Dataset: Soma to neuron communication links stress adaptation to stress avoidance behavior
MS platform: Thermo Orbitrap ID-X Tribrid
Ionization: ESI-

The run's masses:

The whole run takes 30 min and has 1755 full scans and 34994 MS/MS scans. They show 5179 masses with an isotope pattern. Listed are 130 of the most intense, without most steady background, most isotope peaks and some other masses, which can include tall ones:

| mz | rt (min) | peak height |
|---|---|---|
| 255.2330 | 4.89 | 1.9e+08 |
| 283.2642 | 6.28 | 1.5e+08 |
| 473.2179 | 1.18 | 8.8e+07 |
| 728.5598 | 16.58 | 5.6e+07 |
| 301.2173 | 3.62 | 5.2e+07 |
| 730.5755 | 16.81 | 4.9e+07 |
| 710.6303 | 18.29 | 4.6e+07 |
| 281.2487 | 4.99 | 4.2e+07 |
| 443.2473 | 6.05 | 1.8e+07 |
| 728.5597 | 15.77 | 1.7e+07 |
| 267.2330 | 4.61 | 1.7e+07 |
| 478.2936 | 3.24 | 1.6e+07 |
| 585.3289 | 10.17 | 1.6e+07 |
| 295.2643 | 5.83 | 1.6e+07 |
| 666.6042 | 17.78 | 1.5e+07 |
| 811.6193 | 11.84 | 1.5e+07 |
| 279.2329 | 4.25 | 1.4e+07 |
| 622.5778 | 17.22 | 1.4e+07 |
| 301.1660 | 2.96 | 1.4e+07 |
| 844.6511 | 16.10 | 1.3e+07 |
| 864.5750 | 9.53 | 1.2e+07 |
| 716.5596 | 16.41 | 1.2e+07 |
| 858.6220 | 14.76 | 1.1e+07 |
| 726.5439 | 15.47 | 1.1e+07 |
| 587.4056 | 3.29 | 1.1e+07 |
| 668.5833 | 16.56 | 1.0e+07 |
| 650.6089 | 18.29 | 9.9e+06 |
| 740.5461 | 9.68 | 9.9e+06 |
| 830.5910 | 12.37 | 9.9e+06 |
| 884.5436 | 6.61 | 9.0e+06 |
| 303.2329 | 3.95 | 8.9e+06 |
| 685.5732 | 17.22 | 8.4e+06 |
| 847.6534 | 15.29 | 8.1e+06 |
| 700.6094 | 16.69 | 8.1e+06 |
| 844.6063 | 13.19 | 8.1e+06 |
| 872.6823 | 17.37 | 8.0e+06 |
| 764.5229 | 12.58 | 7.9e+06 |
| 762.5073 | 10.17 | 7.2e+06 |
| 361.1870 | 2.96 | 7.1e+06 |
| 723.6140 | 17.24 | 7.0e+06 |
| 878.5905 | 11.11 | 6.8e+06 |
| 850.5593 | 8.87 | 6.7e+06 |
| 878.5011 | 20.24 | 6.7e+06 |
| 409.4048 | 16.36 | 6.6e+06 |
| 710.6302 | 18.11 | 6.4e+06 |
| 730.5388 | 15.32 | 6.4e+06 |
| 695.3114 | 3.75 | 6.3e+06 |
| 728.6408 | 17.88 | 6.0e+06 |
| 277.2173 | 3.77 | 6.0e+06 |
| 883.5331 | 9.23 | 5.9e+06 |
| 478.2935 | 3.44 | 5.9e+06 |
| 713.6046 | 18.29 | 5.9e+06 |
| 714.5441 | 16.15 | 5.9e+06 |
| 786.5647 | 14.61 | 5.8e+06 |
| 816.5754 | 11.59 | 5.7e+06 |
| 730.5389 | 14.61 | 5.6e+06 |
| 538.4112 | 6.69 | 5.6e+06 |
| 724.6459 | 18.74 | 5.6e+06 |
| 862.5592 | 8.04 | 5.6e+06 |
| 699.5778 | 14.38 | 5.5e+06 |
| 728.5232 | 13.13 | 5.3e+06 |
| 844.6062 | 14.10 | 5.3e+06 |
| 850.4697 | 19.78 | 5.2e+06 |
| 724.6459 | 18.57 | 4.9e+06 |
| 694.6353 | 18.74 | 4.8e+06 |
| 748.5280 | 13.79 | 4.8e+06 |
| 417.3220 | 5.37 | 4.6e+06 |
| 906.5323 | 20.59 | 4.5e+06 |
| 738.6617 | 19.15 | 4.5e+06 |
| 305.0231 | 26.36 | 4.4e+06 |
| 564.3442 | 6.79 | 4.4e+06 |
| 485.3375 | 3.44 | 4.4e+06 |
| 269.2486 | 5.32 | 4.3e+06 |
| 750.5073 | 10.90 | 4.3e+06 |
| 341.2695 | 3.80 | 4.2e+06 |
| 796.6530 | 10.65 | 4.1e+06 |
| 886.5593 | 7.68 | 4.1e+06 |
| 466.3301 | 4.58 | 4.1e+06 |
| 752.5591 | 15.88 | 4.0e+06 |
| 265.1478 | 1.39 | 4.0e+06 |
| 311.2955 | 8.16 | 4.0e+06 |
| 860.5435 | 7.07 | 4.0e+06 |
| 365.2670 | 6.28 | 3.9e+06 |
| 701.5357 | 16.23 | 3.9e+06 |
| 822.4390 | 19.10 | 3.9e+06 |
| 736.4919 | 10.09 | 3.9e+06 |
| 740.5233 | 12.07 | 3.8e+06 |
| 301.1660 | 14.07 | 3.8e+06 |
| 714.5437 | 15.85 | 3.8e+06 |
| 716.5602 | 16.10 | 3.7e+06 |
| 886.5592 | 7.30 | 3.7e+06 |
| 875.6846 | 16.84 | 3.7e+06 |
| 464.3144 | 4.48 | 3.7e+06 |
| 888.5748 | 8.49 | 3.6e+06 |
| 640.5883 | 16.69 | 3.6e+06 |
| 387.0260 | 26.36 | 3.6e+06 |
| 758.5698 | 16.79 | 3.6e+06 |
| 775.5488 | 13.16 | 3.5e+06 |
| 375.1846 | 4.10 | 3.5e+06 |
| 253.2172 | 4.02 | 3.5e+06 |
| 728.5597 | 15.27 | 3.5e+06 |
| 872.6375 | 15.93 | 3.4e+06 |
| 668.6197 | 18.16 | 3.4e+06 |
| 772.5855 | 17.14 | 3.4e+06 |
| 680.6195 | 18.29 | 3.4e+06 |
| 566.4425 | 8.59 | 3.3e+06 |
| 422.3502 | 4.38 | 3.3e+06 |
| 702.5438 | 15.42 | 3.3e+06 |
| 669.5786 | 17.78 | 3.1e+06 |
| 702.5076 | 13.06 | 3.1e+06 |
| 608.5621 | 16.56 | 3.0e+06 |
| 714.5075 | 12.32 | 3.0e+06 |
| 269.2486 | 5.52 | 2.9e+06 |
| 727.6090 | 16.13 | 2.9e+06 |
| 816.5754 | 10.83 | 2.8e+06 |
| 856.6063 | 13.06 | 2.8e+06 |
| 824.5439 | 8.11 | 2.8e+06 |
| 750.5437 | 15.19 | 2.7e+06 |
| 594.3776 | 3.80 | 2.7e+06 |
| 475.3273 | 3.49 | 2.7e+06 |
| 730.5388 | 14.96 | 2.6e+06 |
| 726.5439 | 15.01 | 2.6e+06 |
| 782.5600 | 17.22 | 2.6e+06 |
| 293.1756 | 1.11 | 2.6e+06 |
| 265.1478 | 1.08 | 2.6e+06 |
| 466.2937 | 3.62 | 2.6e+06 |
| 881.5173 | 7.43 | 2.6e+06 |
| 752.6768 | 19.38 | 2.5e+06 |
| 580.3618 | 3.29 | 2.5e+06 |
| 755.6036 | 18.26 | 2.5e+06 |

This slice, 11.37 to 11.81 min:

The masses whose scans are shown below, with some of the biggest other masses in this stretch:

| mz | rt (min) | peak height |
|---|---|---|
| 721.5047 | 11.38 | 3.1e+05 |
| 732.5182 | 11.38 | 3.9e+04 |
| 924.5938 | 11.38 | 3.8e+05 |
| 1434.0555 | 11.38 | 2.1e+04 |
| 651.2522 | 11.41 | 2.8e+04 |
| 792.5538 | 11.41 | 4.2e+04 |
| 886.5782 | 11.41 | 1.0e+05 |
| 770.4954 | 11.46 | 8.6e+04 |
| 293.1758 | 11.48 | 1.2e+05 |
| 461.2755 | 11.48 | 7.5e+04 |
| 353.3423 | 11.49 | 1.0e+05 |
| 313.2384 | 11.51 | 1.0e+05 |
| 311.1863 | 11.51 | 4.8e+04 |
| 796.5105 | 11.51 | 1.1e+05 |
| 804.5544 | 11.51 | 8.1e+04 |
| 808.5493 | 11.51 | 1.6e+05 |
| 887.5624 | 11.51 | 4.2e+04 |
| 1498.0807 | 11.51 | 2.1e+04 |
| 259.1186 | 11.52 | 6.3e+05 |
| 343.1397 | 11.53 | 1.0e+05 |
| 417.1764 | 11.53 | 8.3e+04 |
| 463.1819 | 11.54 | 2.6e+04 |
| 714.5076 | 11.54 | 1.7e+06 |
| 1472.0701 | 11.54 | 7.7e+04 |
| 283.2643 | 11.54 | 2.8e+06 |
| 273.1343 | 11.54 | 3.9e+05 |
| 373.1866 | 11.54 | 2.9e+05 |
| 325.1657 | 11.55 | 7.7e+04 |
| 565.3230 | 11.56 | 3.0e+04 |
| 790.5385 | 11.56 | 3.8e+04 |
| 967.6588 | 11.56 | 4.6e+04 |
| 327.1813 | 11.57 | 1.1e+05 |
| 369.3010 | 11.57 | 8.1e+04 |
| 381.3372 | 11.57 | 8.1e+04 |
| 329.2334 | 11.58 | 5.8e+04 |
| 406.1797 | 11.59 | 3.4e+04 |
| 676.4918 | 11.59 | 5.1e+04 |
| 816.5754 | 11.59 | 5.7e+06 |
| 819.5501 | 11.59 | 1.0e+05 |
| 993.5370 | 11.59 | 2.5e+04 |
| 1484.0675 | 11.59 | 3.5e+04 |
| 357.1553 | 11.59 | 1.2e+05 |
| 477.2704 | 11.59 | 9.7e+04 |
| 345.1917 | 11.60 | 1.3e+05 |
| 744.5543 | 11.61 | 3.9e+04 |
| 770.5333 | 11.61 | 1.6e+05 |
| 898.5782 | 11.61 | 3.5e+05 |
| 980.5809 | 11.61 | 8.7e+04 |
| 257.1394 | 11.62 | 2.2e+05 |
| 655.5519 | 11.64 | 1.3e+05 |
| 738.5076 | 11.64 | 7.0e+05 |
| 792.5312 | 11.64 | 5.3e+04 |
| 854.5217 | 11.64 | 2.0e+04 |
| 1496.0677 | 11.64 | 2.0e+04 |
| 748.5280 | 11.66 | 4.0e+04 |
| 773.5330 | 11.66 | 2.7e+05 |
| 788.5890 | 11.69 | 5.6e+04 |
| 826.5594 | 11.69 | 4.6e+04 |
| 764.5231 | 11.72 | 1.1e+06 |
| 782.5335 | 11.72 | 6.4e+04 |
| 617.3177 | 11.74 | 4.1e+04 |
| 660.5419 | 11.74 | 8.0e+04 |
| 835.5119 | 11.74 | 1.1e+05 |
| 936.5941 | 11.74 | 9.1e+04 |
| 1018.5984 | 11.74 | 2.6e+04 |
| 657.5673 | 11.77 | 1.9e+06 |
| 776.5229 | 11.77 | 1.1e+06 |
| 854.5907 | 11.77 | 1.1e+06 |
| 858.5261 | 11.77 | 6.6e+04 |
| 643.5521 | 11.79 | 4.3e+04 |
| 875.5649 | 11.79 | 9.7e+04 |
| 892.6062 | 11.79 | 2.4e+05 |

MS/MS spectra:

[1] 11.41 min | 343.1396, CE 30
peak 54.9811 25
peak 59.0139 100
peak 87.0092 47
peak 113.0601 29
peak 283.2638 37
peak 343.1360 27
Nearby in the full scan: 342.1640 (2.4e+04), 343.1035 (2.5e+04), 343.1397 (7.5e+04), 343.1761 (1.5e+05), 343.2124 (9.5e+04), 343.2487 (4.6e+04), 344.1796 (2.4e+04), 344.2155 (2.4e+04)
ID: Ion formula C16H23O8-; adduct and structure open. Confidence 0.94.
Peaks:
  343.1360 C16H23O8- precursor
  113.0601 C6H9O2-
  87.0092 C3H3O3-
  59.0139 C2H3O2-

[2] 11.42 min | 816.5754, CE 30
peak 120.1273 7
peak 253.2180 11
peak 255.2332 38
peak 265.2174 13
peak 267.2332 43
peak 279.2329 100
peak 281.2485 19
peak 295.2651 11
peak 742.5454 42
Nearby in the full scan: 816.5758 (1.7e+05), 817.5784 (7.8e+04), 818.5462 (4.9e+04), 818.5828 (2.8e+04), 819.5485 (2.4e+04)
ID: Likely formula C42H80NO8P ([M+CH3COO]-, ion C44H83NO10P-). Confidence 0.90.
Peaks:
  295.2651 C19H35O2-
  281.2485 C18H33O2-
  279.2329 C18H31O2-
  267.2332 C17H31O2-
  265.2174 C17H29O2-
  255.2332 C16H31O2-
  253.2180 C16H29O2-

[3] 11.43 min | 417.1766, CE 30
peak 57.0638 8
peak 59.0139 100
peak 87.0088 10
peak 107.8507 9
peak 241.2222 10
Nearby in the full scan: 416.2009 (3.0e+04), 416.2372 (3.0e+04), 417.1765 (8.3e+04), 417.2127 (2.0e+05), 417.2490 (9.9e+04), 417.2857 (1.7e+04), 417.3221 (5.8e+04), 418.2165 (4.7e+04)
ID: Tentative composition C19H29O10-. Confidence 0.59. The spectrum may be mixed.
Peaks:
  87.0088 C3H3O3-
  59.0139 C2H3O2-

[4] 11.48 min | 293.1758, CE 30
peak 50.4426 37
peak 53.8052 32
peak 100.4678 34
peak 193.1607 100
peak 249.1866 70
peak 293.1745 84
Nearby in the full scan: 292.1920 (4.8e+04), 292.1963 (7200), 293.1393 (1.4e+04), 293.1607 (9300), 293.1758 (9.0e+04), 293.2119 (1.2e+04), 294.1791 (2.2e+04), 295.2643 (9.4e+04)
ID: Likely formula C17H26O4 ([M-H]-, ion C17H25O4-). This scan alone may not settle the call. Confidence 0.78.
Peaks:
  293.1745 C17H25O4- precursor
  249.1866 C16H25O2- (CO2 lost)
  193.1607 C13H21O- (C4H4O3 lost)

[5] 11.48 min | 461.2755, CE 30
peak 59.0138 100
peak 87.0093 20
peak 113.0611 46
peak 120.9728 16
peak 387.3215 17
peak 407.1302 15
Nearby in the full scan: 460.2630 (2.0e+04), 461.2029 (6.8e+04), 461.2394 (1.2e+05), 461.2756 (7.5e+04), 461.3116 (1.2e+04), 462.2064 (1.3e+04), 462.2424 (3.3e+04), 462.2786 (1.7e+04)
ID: Tentative composition C23H41O9-. Another ion of the same compound would help confirm this. Confidence 0.66. The spectrum may be mixed.
Peaks:
  113.0611 C6H9O2-
  87.0093 C3H3O3-
  59.0138 C2H3O2-

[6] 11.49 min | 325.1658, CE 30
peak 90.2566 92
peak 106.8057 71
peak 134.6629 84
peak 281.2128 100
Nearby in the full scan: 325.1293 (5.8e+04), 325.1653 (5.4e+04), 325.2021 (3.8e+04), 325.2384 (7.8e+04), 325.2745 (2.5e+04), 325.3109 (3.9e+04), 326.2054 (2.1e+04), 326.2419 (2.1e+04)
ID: Tentative composition C17H25O6-. Another ion of the same compound would help confirm this. The spectrum may be mixed.

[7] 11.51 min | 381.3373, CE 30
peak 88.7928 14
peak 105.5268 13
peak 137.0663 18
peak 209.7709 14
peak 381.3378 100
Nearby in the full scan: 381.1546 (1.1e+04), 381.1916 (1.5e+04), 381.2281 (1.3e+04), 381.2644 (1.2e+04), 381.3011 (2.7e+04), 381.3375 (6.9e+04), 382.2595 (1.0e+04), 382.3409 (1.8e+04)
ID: Tentative composition C24H45O3-. This scan alone may not settle the call. The spectrum may be mixed.

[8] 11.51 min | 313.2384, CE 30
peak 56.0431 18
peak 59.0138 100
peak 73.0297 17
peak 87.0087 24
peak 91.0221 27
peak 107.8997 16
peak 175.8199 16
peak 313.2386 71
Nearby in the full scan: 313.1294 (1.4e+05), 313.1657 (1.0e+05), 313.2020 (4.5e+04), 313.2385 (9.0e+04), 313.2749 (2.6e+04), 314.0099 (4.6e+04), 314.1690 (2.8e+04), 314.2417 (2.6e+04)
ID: Tentative composition C18H33O4-. Confidence 0.57. The spectrum may be mixed.
Peaks:
  313.2386 C18H33O4- precursor
  87.0087 C3H3O3-
  73.0297 C3H5O2-
  59.0138 C2H3O2-

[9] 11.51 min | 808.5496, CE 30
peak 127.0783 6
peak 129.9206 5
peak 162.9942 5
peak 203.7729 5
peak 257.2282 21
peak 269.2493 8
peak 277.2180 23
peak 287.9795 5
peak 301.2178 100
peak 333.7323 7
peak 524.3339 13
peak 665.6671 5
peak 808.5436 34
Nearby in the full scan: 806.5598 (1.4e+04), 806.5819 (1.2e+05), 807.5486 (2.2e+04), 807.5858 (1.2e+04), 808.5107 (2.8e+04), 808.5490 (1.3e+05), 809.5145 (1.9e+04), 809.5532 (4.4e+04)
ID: Tentative composition C45H79NO9P-. Confidence 0.82.
Peaks:
  808.5436 C45H79NO9P- precursor
  301.2178 C20H29O2-
  277.2180 C18H29O2-
  269.2493 C17H33O2-
  257.2282 C19H29-

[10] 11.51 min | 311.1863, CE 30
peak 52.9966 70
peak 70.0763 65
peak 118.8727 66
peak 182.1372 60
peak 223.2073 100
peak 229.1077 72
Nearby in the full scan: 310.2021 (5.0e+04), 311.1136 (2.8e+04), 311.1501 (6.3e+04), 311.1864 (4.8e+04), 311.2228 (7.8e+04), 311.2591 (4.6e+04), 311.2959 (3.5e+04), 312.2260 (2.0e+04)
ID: Tentative composition C17H27O5-. The spectrum may be mixed.

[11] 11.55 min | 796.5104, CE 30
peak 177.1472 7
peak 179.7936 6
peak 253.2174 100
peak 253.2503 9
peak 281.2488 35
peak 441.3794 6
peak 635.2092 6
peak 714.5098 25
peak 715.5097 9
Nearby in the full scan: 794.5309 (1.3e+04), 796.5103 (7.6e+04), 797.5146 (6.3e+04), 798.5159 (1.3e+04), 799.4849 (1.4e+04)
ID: Tentative composition C41H76NNaO10P-. Another ion of the same compound would help confirm this. Confidence 0.53.
Peaks:
  714.5098 C39H73NO8P- (C2H3NaO2 lost)
  281.2488 C18H33O2-
  253.2174 C16H29O2-

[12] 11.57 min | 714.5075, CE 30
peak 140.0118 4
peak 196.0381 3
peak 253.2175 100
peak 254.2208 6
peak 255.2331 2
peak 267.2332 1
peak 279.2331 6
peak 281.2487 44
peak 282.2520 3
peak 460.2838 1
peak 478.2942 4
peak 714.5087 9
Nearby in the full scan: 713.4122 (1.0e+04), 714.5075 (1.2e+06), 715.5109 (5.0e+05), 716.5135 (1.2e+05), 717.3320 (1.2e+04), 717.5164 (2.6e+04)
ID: The fragments point to phosphatidylethanolamine: PE 16:1_18:1, C39H74NO8P, [M-H]-.
Peaks:
  714.5087 C39H73NO8P- precursor
  281.2487 C18H33O2-
  279.2331 C18H31O2-
  253.2175 C16H29O2-
  140.0118 C2H7NO4P-

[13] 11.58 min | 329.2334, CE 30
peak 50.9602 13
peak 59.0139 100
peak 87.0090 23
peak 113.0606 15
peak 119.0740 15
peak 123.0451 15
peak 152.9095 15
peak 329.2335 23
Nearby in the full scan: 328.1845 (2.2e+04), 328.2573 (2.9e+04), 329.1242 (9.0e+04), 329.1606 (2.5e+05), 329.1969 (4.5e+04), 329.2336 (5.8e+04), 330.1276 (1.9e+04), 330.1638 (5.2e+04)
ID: Tentative composition C18H33O5-. Confidence 0.53. The spectrum may be mixed.
Peaks:
  329.2335 C18H33O5- precursor
  123.0451 C7H7O2-
  113.0606 C6H9O2-
  87.0090 C3H3O3-
  59.0139 C2H3O2-

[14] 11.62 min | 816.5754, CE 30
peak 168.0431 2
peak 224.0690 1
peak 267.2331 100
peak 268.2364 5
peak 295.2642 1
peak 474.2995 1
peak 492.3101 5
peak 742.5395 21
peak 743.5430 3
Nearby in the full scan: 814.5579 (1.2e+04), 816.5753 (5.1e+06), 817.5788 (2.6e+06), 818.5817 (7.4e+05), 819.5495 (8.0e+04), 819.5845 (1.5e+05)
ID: PC 17:1_17:1, C42H80NO8P, [M+CH3COO]-; phosphatidylcholine by its class-specific fragments. Chain lengths come from the fragments; sn-positions and double-bond positions are open.
Peaks:
  742.5395 C41H77NO8P- (C3H6O2 lost)
  492.3101 C24H47NO7P-
  267.2331 C17H31O2-

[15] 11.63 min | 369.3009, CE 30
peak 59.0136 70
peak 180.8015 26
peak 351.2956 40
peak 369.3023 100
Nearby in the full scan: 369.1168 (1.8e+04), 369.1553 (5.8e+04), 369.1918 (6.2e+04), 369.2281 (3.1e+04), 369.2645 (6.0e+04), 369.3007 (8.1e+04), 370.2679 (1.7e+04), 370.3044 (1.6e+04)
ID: Ion formula C22H41O4-; adduct and structure open. Confidence 0.99.
Peaks:
  369.3023 C22H41O4- precursor
  59.0136 C2H3O2-

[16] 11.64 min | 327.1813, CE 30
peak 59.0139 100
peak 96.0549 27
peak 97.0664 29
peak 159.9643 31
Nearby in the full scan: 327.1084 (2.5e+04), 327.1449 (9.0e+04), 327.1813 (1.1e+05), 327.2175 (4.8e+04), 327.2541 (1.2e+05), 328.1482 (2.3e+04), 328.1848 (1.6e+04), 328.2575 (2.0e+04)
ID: Ion formula C17H27O6-; adduct and structure open. Confidence 0.90.
Peaks:
  97.0664 C6H9O-
  59.0139 C2H3O2-

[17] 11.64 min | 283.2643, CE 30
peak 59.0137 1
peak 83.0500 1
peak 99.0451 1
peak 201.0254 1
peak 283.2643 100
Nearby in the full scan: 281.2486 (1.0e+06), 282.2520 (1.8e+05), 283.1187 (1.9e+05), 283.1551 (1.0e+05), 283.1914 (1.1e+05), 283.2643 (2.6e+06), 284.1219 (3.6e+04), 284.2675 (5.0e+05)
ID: Ion formula C18H35O2-; adduct and structure open. Possibly formed in the source. Confidence 0.98.
Peaks:
  283.2643 C18H35O2- precursor
  99.0451 C5H7O2- (C13H28 lost)
  83.0500 C5H7O-
  59.0137 C2H3O2-

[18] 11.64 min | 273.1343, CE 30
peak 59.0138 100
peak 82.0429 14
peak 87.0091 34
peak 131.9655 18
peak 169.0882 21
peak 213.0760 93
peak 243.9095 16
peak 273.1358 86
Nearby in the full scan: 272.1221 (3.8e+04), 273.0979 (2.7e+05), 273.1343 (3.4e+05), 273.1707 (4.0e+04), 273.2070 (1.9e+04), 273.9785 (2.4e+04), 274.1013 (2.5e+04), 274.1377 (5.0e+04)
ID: Ion formula C13H21O6-; adduct and structure open. Confidence 1.00.
Peaks:
  273.1358 C13H21O6- precursor
  213.0760 C10H13O5- (C3H8O lost)
  87.0091 C3H3O3- (C10H18O3 lost)
  59.0138 C2H3O2-

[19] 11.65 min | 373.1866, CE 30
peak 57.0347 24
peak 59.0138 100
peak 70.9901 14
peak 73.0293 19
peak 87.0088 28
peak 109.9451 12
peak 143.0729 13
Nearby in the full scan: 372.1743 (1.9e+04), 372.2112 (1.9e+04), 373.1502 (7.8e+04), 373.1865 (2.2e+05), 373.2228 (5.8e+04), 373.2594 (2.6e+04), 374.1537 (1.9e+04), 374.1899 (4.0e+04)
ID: Ion formula C18H29O8-; adduct and structure open. Confidence 0.98.
Peaks:
  87.0088 C3H3O3-
  73.0293 C3H5O2-
  59.0138 C2H3O2-
  57.0347 C3H5O-

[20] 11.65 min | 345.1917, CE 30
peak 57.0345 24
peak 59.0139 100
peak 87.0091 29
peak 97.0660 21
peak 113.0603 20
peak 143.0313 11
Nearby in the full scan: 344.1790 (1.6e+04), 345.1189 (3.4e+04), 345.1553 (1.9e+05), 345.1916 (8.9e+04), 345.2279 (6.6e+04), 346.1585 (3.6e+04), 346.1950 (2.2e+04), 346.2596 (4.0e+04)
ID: Ion formula C17H29O7-; adduct and structure open. Confidence 0.98.
Peaks:
  113.0603 C6H9O2-
  97.0660 C6H9O-
  87.0091 C3H3O3-
  59.0139 C2H3O2-
  57.0345 C3H5O-

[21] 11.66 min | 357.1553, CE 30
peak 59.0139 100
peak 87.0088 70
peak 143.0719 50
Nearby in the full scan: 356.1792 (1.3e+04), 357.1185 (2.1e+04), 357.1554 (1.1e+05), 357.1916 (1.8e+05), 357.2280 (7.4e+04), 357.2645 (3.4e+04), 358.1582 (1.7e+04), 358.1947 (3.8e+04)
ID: Ion formula C17H25O8-; adduct and structure open. Confidence 0.96.
Peaks:
  143.0719 C7H11O3-
  87.0088 C3H3O3-
  59.0139 C2H3O2-

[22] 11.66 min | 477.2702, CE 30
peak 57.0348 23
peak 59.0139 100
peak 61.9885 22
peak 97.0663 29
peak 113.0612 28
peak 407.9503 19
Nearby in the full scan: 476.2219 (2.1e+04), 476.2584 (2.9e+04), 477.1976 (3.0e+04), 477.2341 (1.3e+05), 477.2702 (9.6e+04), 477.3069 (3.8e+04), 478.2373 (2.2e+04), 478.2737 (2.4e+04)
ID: Ion formula C23H41O10-; adduct and structure open. Another ion of the same compound would help confirm this. Confidence 0.94.
Peaks:
  113.0612 C6H9O2-
  97.0663 C6H9O-
  59.0139 C2H3O2-
  57.0348 C3H5O-

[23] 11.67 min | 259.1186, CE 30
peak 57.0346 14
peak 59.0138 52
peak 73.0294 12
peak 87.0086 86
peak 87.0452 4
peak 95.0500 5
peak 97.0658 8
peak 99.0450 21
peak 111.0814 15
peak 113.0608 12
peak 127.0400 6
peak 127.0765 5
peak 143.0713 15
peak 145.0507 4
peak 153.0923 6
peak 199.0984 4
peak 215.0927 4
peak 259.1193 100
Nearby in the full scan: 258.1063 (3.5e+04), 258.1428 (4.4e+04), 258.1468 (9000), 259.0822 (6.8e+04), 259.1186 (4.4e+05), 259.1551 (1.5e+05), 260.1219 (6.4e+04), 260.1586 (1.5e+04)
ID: Ion formula C12H19O6-; adduct and structure open. Confidence 1.00.
Peaks:
  259.1193 C12H19O6- precursor
  215.0927 C10H15O5- (C2H4O lost)
  199.0984 C10H15O4- (C2H4O2 lost)
  153.0923 C9H13O2- (C3H6O4 lost)
  145.0507 C6H9O4- (C6H10O2 lost)
  143.0713 C7H11O3- (C5H8O3 lost)
  127.0765 C7H11O2- (C5H8O4 lost)
  127.0400 C6H7O3- (C6H12O3 lost)
  113.0608 C6H9O2- (C6H10O4 lost)
  111.0814 C7H11O- (C5H8O5 lost)
  99.0450 C5H7O2- (C7H12O4 lost)
  97.0658 C6H9O- (C6H10O5 lost)
  95.0500 C6H7O- (C6H12O5 lost)
  87.0452 C4H7O2- (C8H12O4 lost)
  87.0086 C3H3O3- (C9H16O3 lost)
  73.0294 C3H5O2- (C9H14O4 lost)
  59.0138 C2H3O2-
  57.0346 C3H5O-

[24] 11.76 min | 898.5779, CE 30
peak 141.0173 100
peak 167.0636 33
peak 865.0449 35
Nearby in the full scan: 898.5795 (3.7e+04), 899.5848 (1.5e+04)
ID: Tentative composition C46H86NNaO12P-. Another ion of the same compound would help confirm this. Confidence 0.58.
Peaks:
  141.0173 C4H6NaO4-

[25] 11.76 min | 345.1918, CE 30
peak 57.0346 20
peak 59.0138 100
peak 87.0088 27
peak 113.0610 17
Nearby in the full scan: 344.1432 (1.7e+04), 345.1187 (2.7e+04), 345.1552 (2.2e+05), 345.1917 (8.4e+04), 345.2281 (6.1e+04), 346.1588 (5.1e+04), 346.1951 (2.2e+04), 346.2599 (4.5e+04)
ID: Ion formula C17H29O7-; adduct and structure open. Confidence 0.98.
Peaks:
  113.0610 C6H9O2-
  87.0088 C3H3O3-
  59.0138 C2H3O2-
  57.0346 C3H5O-

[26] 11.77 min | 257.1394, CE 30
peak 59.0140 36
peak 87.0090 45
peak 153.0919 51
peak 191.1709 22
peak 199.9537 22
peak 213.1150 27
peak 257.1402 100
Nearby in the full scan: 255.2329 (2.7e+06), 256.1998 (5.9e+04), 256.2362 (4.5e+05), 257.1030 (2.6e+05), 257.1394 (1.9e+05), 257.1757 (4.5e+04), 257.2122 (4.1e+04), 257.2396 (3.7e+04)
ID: Ion formula C13H21O5-; adduct and structure open. Confidence 0.98.
Peaks:
  257.1402 C13H21O5- precursor
  153.0919 C9H13O2- (C4H8O3 lost)
  87.0090 C3H3O3- (C10H18O2 lost)
  59.0140 C2H3O2- (C11H18O3 lost)

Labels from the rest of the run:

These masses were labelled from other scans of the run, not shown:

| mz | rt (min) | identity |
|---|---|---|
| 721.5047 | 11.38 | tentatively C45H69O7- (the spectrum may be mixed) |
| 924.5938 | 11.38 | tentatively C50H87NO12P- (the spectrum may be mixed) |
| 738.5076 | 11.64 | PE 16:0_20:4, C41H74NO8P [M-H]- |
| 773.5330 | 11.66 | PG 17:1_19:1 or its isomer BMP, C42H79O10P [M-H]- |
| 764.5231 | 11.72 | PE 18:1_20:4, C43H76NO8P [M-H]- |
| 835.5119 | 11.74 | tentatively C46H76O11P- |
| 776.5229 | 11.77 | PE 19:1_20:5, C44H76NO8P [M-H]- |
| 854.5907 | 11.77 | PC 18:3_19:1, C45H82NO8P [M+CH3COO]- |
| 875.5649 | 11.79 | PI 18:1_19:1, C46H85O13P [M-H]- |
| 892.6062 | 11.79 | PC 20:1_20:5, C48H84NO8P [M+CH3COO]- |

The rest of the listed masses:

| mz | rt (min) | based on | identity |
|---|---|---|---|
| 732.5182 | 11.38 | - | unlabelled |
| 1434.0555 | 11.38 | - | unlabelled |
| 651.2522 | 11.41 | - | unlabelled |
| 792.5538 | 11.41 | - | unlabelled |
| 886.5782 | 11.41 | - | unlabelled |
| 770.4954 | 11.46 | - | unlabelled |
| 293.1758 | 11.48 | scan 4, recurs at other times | probably C17H26O4 [M-H]- (perhaps background, or a peak's tail) |
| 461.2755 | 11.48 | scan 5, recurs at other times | tentatively C23H41O9- (the spectrum may be mixed) (perhaps background, or a peak's tail) |
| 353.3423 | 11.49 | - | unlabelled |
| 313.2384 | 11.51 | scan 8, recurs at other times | tentatively C18H33O4- (the spectrum may be mixed) (perhaps background, or a peak's tail) |
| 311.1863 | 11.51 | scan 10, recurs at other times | tentatively C17H27O5- (the spectrum may be mixed) (perhaps background, or a peak's tail) |
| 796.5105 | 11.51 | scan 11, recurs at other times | tentatively C41H76NNaO10P- (perhaps background, or a peak's tail) |
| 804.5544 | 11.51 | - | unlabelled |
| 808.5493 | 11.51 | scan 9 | tentatively C45H79NO9P- |
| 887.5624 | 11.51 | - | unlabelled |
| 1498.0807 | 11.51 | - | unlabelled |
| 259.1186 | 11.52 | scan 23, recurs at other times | C12H19O6- (perhaps background, or a peak's tail) |
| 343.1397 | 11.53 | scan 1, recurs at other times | C16H23O8- (perhaps background, or a peak's tail) |
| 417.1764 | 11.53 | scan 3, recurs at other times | tentatively C19H29O10- (the spectrum may be mixed) (perhaps background, or a peak's tail) |
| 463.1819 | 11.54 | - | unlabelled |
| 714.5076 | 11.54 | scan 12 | PE 16:1_18:1, C39H74NO8P [M-H]- |
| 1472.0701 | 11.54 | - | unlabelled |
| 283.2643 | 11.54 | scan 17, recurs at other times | C18H35O2- (perhaps background, or a peak's tail) |
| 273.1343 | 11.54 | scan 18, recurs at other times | C13H21O6- (perhaps background, or a peak's tail) |
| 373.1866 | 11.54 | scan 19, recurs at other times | C18H29O8- (perhaps background, or a peak's tail) |
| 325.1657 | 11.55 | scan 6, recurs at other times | tentatively C17H25O6- (the spectrum may be mixed) (perhaps background, or a peak's tail) |
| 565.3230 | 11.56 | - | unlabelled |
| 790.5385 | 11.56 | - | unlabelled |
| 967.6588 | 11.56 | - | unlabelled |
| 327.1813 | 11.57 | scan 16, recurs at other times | C17H27O6- (perhaps background, or a peak's tail) |
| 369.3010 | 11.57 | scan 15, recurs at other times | C22H41O4- (perhaps background, or a peak's tail) |
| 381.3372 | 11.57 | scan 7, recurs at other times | tentatively C24H45O3- (the spectrum may be mixed) (perhaps background, or a peak's tail) |
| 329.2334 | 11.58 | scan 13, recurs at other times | tentatively C18H33O5- (the spectrum may be mixed) (perhaps background, or a peak's tail) |
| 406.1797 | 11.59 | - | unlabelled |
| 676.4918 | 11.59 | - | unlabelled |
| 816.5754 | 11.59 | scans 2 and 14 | PC 17:1_17:1, C42H80NO8P [M+CH3COO]- |
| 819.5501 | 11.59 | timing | probably [M+NO3]- of the molecule that gives 816.5754 (PC 17:1_17:1) |
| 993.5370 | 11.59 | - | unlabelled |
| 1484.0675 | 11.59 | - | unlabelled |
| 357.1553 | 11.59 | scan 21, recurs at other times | C17H25O8- (perhaps background, or a peak's tail) |
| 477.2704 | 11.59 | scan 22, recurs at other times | probably C23H41O10- (perhaps background, or a peak's tail) |
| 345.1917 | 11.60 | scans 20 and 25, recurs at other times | C17H29O7- (perhaps background, or a peak's tail) |
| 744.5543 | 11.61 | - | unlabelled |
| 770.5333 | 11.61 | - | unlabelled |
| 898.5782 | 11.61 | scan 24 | tentatively C46H86NNaO12P- |
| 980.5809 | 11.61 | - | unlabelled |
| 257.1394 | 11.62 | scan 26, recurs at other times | C13H21O5- (perhaps background, or a peak's tail) |
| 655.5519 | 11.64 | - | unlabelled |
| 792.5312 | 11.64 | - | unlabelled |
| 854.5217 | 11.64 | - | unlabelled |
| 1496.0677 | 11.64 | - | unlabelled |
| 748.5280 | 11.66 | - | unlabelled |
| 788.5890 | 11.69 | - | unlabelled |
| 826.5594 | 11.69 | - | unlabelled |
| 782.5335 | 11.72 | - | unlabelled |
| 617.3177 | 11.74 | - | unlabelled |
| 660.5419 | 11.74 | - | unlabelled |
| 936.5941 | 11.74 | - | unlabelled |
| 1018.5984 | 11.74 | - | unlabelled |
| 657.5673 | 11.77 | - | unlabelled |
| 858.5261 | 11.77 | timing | probably [M-H+CH3COONa]- of the molecule that gives 776.5229 (PE 19:1_20:5) |
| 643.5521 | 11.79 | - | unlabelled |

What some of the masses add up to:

- At 11.59 min, 2 masses probably come from one molecule, PC 17:1_17:1 (C42H80NO8P): 816.5754 [M+CH3COO]- and 819.5501 [M+NO3]-.
- At 11.77 min, 2 masses probably come from one molecule, PE 19:1_20:5 (C44H76NO8P): 776.5229 [M-H]- and 858.5261 [M-H+CH3COONa]-.